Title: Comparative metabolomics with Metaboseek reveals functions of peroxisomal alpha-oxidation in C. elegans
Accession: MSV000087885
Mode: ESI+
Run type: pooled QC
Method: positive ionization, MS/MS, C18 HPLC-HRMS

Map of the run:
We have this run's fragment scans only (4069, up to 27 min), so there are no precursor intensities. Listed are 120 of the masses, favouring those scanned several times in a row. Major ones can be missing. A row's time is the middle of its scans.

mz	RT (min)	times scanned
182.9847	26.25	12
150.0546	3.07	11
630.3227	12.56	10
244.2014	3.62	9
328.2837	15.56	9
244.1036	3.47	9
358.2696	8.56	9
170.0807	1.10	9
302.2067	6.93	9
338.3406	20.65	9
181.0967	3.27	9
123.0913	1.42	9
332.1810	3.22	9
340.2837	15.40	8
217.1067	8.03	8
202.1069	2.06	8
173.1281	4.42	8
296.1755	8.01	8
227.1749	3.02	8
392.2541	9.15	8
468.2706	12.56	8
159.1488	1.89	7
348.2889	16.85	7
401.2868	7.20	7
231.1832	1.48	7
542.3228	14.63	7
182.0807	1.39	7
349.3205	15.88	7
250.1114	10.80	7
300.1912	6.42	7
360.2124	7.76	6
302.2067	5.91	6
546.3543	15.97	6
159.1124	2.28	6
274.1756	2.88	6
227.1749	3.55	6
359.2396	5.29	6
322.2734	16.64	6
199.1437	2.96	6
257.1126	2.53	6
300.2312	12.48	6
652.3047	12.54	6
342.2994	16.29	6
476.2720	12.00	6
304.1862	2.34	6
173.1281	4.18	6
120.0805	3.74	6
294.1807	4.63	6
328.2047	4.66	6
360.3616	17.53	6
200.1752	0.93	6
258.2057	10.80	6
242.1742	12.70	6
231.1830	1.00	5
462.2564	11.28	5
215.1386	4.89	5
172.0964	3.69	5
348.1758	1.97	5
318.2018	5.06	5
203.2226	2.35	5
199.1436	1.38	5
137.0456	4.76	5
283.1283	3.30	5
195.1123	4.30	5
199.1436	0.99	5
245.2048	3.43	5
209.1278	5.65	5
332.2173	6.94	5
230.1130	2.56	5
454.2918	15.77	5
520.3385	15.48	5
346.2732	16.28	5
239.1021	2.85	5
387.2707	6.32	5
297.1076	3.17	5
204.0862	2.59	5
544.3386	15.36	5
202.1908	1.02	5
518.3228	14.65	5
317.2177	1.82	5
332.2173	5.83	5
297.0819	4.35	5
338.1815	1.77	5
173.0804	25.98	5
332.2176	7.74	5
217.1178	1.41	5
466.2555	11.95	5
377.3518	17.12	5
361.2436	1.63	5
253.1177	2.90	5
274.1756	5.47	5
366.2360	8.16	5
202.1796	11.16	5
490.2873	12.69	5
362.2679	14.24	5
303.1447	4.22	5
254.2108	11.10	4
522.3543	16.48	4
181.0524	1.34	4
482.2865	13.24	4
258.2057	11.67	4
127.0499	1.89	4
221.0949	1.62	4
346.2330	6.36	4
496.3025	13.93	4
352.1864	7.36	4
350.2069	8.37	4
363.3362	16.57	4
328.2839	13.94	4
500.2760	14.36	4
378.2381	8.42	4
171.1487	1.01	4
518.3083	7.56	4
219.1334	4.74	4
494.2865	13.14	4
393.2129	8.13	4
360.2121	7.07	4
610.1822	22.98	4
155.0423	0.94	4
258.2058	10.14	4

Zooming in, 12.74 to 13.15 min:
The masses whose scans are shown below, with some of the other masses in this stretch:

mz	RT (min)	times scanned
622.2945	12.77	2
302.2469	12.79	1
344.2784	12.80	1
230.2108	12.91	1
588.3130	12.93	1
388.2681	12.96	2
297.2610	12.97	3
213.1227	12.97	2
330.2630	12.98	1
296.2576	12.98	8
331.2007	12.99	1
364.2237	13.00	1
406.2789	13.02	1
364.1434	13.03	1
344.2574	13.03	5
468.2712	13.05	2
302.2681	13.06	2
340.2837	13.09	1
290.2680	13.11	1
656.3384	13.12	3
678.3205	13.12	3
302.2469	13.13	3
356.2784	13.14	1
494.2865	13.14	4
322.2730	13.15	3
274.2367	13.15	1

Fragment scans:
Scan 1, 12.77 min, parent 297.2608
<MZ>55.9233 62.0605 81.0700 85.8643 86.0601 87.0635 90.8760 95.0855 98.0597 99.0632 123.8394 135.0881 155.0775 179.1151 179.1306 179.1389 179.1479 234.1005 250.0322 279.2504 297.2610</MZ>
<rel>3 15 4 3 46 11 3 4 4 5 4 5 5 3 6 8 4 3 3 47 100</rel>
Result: Composition C18H34NO2+; not identified further. The selected precursor is its M+1 isotope peak.

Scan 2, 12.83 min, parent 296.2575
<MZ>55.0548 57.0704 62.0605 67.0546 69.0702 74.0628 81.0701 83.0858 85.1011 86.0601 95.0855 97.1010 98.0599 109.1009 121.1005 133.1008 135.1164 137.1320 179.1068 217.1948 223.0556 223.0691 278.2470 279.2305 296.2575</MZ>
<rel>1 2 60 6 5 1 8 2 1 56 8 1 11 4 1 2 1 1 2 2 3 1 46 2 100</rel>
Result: Level 3: NAE 16:2 | C18H33NO2 | [M+H]+. The chain is known only by its carbons and double bonds.
Peak assignments: m/z 296.2575 C18H34NO2+ precursor; m/z 278.2470 C18H32NO+ (H2O lost); m/z 109.1009 C8H13+; m/z 98.0599 C5H8NO+; m/z 95.0855 C7H11+; m/z 86.0601 C4H8NO+; m/z 81.0701 C6H9+; m/z 69.0702 C5H9+; m/z 67.0546 C5H7+; m/z 62.0605 C2H8NO+

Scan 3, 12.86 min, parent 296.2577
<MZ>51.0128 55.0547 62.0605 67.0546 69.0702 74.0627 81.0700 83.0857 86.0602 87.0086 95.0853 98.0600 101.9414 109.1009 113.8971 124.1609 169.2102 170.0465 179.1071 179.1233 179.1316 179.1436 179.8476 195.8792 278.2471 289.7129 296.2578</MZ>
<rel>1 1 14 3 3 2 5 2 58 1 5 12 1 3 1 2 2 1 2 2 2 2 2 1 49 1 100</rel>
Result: Composition C18H34NO2+; not identified further.
Peak assignments: m/z 296.2578 C18H34NO2+ precursor; m/z 278.2471 C18H32NO+ (H2O lost); m/z 109.1009 C8H13+; m/z 98.0600 C5H8NO+; m/z 95.0853 C7H11+; m/z 86.0602 C4H8NO+; m/z 81.0700 C6H9+; m/z 69.0702 C5H9+; m/z 67.0546 C5H7+; m/z 62.0605 C2H8NO+

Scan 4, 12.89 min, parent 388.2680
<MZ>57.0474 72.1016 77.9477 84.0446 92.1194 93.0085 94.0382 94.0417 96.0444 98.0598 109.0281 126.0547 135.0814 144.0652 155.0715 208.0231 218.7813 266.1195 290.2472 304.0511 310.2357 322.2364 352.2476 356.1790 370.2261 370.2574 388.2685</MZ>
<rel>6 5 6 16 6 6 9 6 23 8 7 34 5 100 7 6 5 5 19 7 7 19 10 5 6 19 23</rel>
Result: Best ion formula, uncertain: C20H38NO6+.
Peak assignments: m/z 388.2685 C20H38NO6+ precursor; m/z 370.2574 C20H36NO5+ (H2O lost); m/z 352.2476 C20H34NO4+ (2 H2O lost); m/z 322.2364 C19H32NO3+; m/z 290.2472 C19H32NO+; m/z 144.0652 C6H10NO3+; m/z 126.0547 C6H8NO2+; m/z 109.0281 C6H5O2+; m/z 98.0598 C5H8NO+; m/z 96.0444 C5H6NO+; m/z 84.0446 C4H6NO+

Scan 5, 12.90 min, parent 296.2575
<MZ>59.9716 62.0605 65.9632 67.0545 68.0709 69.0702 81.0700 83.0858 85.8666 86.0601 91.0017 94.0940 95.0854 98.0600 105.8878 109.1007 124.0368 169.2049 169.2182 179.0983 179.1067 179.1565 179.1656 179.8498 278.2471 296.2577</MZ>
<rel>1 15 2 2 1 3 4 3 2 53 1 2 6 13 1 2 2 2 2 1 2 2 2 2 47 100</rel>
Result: Composition C18H34NO2+; not identified further.
Peak assignments: m/z 296.2577 C18H34NO2+ precursor; m/z 278.2471 C18H32NO+ (H2O lost); m/z 109.1007 C8H13+; m/z 98.0600 C5H8NO+; m/z 95.0854 C7H11+; m/z 86.0601 C4H8NO+; m/z 83.0858 C6H11+; m/z 81.0700 C6H9+; m/z 69.0702 C5H9+; m/z 67.0545 C5H7+; m/z 62.0605 C2H8NO+

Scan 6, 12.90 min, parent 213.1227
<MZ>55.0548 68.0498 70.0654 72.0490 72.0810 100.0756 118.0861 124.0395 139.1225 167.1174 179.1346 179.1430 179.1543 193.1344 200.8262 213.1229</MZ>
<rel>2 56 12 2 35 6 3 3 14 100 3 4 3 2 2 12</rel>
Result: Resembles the [M+H]+ spectrum of Pyroglutamylvaline (CC(C)C(NC(=O)C1CCC(=O)N1)C(=O)O, m/z 229.1183); the precursor differs by -O. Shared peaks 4, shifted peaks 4. So [M+H]+ of C10H16N2O3. Suggests one oxygen fewer (a deoxy form). The formula is firmer than the structure.
Peak assignments: m/z 213.1229 C10H17N2O3+ precursor; m/z 167.1174 C9H15N2O+ (CH2O2 lost); m/z 139.1225 C8H15N2+ (C2H2O3 lost); m/z 118.0861 C5H12NO2+ (C5H5NO lost); m/z 100.0756 C5H10NO+; m/z 72.0810 C4H10N+; m/z 70.0654 C4H8N+; m/z 68.0498 C4H6N+; m/z 55.0548 C4H7+

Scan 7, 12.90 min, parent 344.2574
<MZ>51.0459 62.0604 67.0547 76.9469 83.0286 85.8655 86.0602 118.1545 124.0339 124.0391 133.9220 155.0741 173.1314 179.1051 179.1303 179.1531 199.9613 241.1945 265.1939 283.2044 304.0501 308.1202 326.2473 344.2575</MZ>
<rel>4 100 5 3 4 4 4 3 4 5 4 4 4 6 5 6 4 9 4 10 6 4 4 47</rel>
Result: Lipid: NAE 20:6 (C22H33NO2, [M+H]+).
Peak assignments: m/z 344.2575 C22H34NO2+ precursor; m/z 326.2473 C22H32NO+ (H2O lost); m/z 283.2044 C20H27O+ (C2H7NO lost); m/z 265.1939 C20H25+; m/z 241.1945 C18H25+; m/z 124.0391 C6H6NO2+; m/z 67.0547 C5H7+; m/z 62.0604 C2H8NO+

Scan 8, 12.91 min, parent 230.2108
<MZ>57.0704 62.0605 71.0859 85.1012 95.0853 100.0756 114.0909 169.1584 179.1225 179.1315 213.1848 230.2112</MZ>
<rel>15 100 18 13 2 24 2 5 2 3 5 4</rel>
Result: [M+H]+ of C13H27NO2; a weak lead is N-(2-hydroxyethyl)undecanamide, CCCCCCCCCCC(=O)NCCO or something close to it.
Peak assignments: m/z 230.2112 C13H28NO2+ precursor; m/z 213.1848 C13H25O2+ (NH3 lost); m/z 169.1584 C11H21O+ (C2H7NO lost); m/z 100.0756 C5H10NO+; m/z 85.1012 C6H13+; m/z 71.0859 C5H11+; m/z 62.0605 C2H8NO+; m/z 57.0704 C4H9+

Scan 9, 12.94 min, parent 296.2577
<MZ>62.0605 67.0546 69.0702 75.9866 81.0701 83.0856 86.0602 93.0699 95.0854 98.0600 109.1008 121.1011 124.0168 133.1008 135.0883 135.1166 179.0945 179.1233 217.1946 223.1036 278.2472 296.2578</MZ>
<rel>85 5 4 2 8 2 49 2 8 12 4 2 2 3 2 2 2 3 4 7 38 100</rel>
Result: [M+H]+ of NAE 16:2, C18H33NO2 (rule-based lipid annotation).
Peak assignments: m/z 296.2578 C18H34NO2+ precursor; m/z 278.2472 C18H32NO+ (H2O lost); m/z 217.1946 C16H25+; m/z 109.1008 C8H13+; m/z 98.0600 C5H8NO+; m/z 95.0854 C7H11+; m/z 86.0602 C4H8NO+; m/z 81.0701 C6H9+; m/z 69.0702 C5H9+; m/z 67.0546 C5H7+; m/z 62.0605 C2H8NO+

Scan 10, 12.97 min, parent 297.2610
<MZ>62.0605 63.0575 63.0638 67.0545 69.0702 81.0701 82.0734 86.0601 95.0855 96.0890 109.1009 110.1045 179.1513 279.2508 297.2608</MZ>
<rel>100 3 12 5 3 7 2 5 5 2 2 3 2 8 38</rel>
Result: Composition C18H34NO2+; not identified further. The selected precursor is its M+1 isotope peak.

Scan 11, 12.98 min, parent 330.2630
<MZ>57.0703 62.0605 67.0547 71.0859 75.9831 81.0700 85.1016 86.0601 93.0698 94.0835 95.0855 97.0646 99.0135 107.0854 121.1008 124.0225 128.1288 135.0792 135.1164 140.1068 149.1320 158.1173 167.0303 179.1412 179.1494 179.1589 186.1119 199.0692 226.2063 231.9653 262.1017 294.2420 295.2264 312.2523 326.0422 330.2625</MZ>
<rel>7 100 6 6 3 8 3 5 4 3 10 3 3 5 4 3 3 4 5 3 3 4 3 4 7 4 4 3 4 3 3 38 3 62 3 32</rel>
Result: C18H36NO4+; most likely C18H35NO4 as [M+H]+. No structure assigned.
Peak assignments: m/z 330.2625 C18H36NO4+ precursor; m/z 312.2523 C18H34NO3+ (H2O lost); m/z 294.2420 C18H32NO2+ (2 H2O lost); m/z 135.1164 C10H15+; m/z 121.1008 C9H13+; m/z 107.0854 C8H11+; m/z 95.0855 C7H11+; m/z 86.0601 C4H8NO+; m/z 81.0700 C6H9+; m/z 71.0859 C5H11+; m/z 67.0547 C5H7+; m/z 62.0605 C2H8NO+; m/z 57.0703 C4H9+
Chance of each structure for C18H35NO4 [M+H]+: O=C(O)CCCCCCCCCCCCCCC(=O)NCCO (in silico), p=0.14; none of these, p=0.86

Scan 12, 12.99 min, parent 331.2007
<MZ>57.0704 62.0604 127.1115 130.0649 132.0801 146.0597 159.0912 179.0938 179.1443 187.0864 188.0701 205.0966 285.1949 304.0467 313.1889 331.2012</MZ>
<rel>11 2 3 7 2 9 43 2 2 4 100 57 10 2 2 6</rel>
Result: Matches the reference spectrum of Trp-C8:0. Formula C19H26N2O3, ion [M+H]+, structure CCCCCCCC(=O)NC(Cc1c[nH]c2ccccc12)C(=O)O.
Peak assignments: m/z 331.2012 C19H27N2O3+ precursor; m/z 285.1949 C18H25N2O+ (CH2O2 lost); m/z 205.0966 C11H13N2O2+ from *NC(Cc1c[nH]c2ccccc12)C(=O)O; m/z 188.0701 C11H10NO2+ from *C(Cc1c[nH]c2ccccc12)C(=O)O; m/z 187.0864 C11H11N2O+; m/z 159.0912 C10H11N2+ tryptophan immonium; m/z 146.0597 C9H8NO+; m/z 132.0801 C9H10N+ from *Cc1c[nH]c2ccccc12; m/z 130.0649 C9H8N+ indolylmethyl (quinolinium); m/z 127.1115 C8H15O+ from *C(=O)CCCCCCC

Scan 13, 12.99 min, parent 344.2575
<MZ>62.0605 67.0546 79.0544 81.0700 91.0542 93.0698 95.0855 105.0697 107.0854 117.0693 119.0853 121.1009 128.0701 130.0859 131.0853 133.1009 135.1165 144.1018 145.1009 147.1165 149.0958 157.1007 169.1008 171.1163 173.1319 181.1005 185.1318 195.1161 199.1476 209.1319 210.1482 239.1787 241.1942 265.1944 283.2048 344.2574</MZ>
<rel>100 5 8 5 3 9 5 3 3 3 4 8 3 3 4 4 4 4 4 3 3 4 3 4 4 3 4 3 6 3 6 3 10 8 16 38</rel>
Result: Level 3: NAE 20:6 | C22H33NO2 | [M+H]+.
Peak assignments: m/z 344.2574 C22H34NO2+ precursor; m/z 283.2048 C20H27O+ (C2H7NO lost); m/z 265.1944 C20H25+; m/z 241.1942 C18H25+; m/z 210.1482 C12H20NO2+; m/z 199.1476 C15H19+; m/z 185.1318 C14H17+; m/z 173.1319 C13H17+; m/z 171.1163 C13H15+; m/z 131.0853 C10H11+; m/z 121.1009 C9H13+; m/z 95.0855 C7H11+; m/z 93.0698 C7H9+; m/z 81.0700 C6H9+; m/z 79.0544 C6H7+; m/z 67.0546 C5H7+; m/z 62.0605 C2H8NO+

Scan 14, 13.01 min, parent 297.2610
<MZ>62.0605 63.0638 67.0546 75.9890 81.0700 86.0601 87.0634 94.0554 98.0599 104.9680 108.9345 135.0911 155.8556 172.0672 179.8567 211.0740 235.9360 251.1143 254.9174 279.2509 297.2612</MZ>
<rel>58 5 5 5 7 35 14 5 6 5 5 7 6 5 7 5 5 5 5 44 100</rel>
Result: Composition C18H34NO2+; not identified further. The selected precursor is its M+1 isotope peak.

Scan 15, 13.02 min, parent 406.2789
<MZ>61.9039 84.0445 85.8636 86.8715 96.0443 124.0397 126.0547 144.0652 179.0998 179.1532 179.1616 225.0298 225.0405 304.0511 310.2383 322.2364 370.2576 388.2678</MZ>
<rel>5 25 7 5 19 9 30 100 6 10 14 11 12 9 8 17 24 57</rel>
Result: C20H40NO7+; most likely C20H39NO7 as [M+H]+. No structure assigned.
Peak assignments: m/z 388.2678 C20H38NO6+ (H2O lost); m/z 370.2576 C20H36NO5+ (2 H2O lost); m/z 322.2364 C19H32NO3+; m/z 144.0652 C6H10NO3+; m/z 126.0547 C6H8NO2+; m/z 124.0397 C6H6NO2+; m/z 96.0443 C5H6NO+; m/z 84.0445 C4H6NO+
Chance of each structure for C20H39NO7 [M+H]+: CCCCCCCCCCCC(O)CC(=O)NC(C=O)C(O)C(O)C(O)CO, p=0.15; CCCCCCCCCCCC(O)CC(=O)NC1C(O)OC(CO)C(O)C1O (in silico), p=0.06; CCCCCCCCCCCCC(O)C(=O)NC(C=O)C(O)C(O)C(O)CO, p=0.04; none of these, p=0.75

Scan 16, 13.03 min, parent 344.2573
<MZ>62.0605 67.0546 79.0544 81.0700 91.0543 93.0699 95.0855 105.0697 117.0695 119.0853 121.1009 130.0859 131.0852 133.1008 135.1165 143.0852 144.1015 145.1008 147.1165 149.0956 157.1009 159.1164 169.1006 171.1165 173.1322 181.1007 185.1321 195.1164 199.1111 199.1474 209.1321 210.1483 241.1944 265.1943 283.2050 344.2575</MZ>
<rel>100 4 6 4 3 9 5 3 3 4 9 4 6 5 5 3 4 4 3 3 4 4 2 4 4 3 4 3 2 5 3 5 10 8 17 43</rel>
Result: Lipid: NAE 20:6 (C22H33NO2, [M+H]+). The chain is known only by its carbons and double bonds.
Peak assignments: m/z 344.2575 C22H34NO2+ precursor; m/z 283.2050 C20H27O+ (C2H7NO lost); m/z 265.1943 C20H25+; m/z 241.1944 C18H25+; m/z 210.1483 C12H20NO2+; m/z 199.1474 C15H19+; m/z 171.1165 C13H15+; m/z 145.1008 C11H13+; m/z 135.1165 C10H15+; m/z 133.1008 C10H13+; m/z 131.0852 C10H11+; m/z 130.0859 C6H12NO2+; m/z 121.1009 C9H13+; m/z 95.0855 C7H11+; m/z 93.0699 C7H9+; m/z 81.0700 C6H9+; m/z 79.0544 C6H7+; m/z 67.0546 C5H7+; m/z 62.0605 C2H8NO+

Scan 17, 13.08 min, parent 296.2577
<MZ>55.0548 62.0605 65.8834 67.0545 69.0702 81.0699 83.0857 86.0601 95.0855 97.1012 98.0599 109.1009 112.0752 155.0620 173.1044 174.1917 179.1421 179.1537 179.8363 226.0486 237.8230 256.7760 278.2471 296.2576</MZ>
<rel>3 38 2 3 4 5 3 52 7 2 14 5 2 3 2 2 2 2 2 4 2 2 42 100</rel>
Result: [M+H]+ of NAE 16:2, C18H33NO2 (rule-based lipid annotation).
Peak assignments: m/z 296.2576 C18H34NO2+ precursor; m/z 278.2471 C18H32NO+ (H2O lost); m/z 179.1421 C12H19O+; m/z 109.1009 C8H13+; m/z 98.0599 C5H8NO+; m/z 95.0855 C7H11+; m/z 86.0601 C4H8NO+; m/z 83.0857 C6H11+; m/z 81.0699 C6H9+; m/z 69.0702 C5H9+; m/z 67.0545 C5H7+; m/z 62.0605 C2H8NO+; m/z 55.0548 C4H7+

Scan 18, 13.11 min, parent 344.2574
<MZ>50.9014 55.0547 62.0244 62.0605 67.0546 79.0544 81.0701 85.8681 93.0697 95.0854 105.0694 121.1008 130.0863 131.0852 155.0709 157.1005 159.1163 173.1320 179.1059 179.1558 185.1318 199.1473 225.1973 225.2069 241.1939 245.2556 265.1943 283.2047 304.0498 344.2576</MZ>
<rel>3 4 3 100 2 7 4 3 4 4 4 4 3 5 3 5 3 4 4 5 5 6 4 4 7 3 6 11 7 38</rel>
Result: Lipid: NAE 20:6 (C22H33NO2, [M+H]+). Double-bond position and branching are not determined.
Peak assignments: m/z 344.2576 C22H34NO2+ precursor; m/z 283.2047 C20H27O+ (C2H7NO lost); m/z 265.1943 C20H25+; m/z 241.1939 C18H25+; m/z 199.1473 C15H19+; m/z 185.1318 C14H17+; m/z 179.1059 C11H15O2+; m/z 173.1320 C13H17+; m/z 157.1005 C12H13+; m/z 131.0852 C10H11+; m/z 121.1008 C9H13+; m/z 93.0697 C7H9+; m/z 81.0701 C6H9+; m/z 79.0544 C6H7+; m/z 62.0605 C2H8NO+

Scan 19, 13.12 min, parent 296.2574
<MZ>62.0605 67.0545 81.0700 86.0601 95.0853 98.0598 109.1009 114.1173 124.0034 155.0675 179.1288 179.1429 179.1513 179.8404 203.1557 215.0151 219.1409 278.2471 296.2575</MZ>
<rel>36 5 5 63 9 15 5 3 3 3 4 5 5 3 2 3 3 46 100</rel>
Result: Fragments are those of a N-acylethanolamine. Mass fits NAE 16:2, C18H33NO2, as [M+H]+.
Peak assignments: m/z 296.2575 C18H34NO2+ precursor; m/z 278.2471 C18H32NO+ (H2O lost); m/z 179.1429 C12H19O+; m/z 109.1009 C8H13+; m/z 98.0598 C5H8NO+; m/z 95.0853 C7H11+; m/z 86.0601 C4H8NO+; m/z 81.0700 C6H9+; m/z 67.0545 C5H7+; m/z 62.0605 C2H8NO+

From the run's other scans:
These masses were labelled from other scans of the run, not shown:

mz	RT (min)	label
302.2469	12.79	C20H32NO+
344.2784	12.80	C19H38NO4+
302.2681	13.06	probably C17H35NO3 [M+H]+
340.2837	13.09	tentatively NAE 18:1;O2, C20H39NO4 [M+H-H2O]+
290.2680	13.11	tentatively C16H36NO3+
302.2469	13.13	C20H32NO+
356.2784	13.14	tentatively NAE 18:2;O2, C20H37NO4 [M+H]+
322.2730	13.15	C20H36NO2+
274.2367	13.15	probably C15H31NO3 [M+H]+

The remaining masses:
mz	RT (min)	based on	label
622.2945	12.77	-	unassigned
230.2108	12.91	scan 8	tentatively N-(2-hydroxyethyl)undecanamide or an isomer, C13H27NO2 [M+H]+
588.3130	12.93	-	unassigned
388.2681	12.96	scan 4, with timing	probably [M+H-H2O]+ of the molecule that gives 406.2789 (C20H39NO7)
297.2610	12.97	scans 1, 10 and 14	perhaps an isotope peak of C18H34NO2+
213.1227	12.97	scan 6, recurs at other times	probably C10H16N2O3 [M+H]+ (perhaps background, or a peak's tail)
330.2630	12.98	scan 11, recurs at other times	probably C18H35NO4 [M+H]+ (perhaps background, or a peak's tail)
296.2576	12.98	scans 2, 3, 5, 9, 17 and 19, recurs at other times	NAE 16:2, C18H33NO2 [M+H]+ (perhaps background, or a peak's tail)
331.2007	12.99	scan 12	putatively Trp-C8:0, C19H26N2O3 [M+H]+
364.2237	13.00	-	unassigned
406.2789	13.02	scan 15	probably C20H39NO7 [M+H]+
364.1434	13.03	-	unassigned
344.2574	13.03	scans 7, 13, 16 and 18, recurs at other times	NAE 20:6, C22H33NO2 [M+H]+ (perhaps background, or a peak's tail)
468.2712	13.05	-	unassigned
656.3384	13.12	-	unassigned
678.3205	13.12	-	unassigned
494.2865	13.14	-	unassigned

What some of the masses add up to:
- At 13.02 min, 2 masses probably come from one molecule, C20H39NO7: 406.2789 [M+H]+ and 388.2681 [M+H-H2O]+.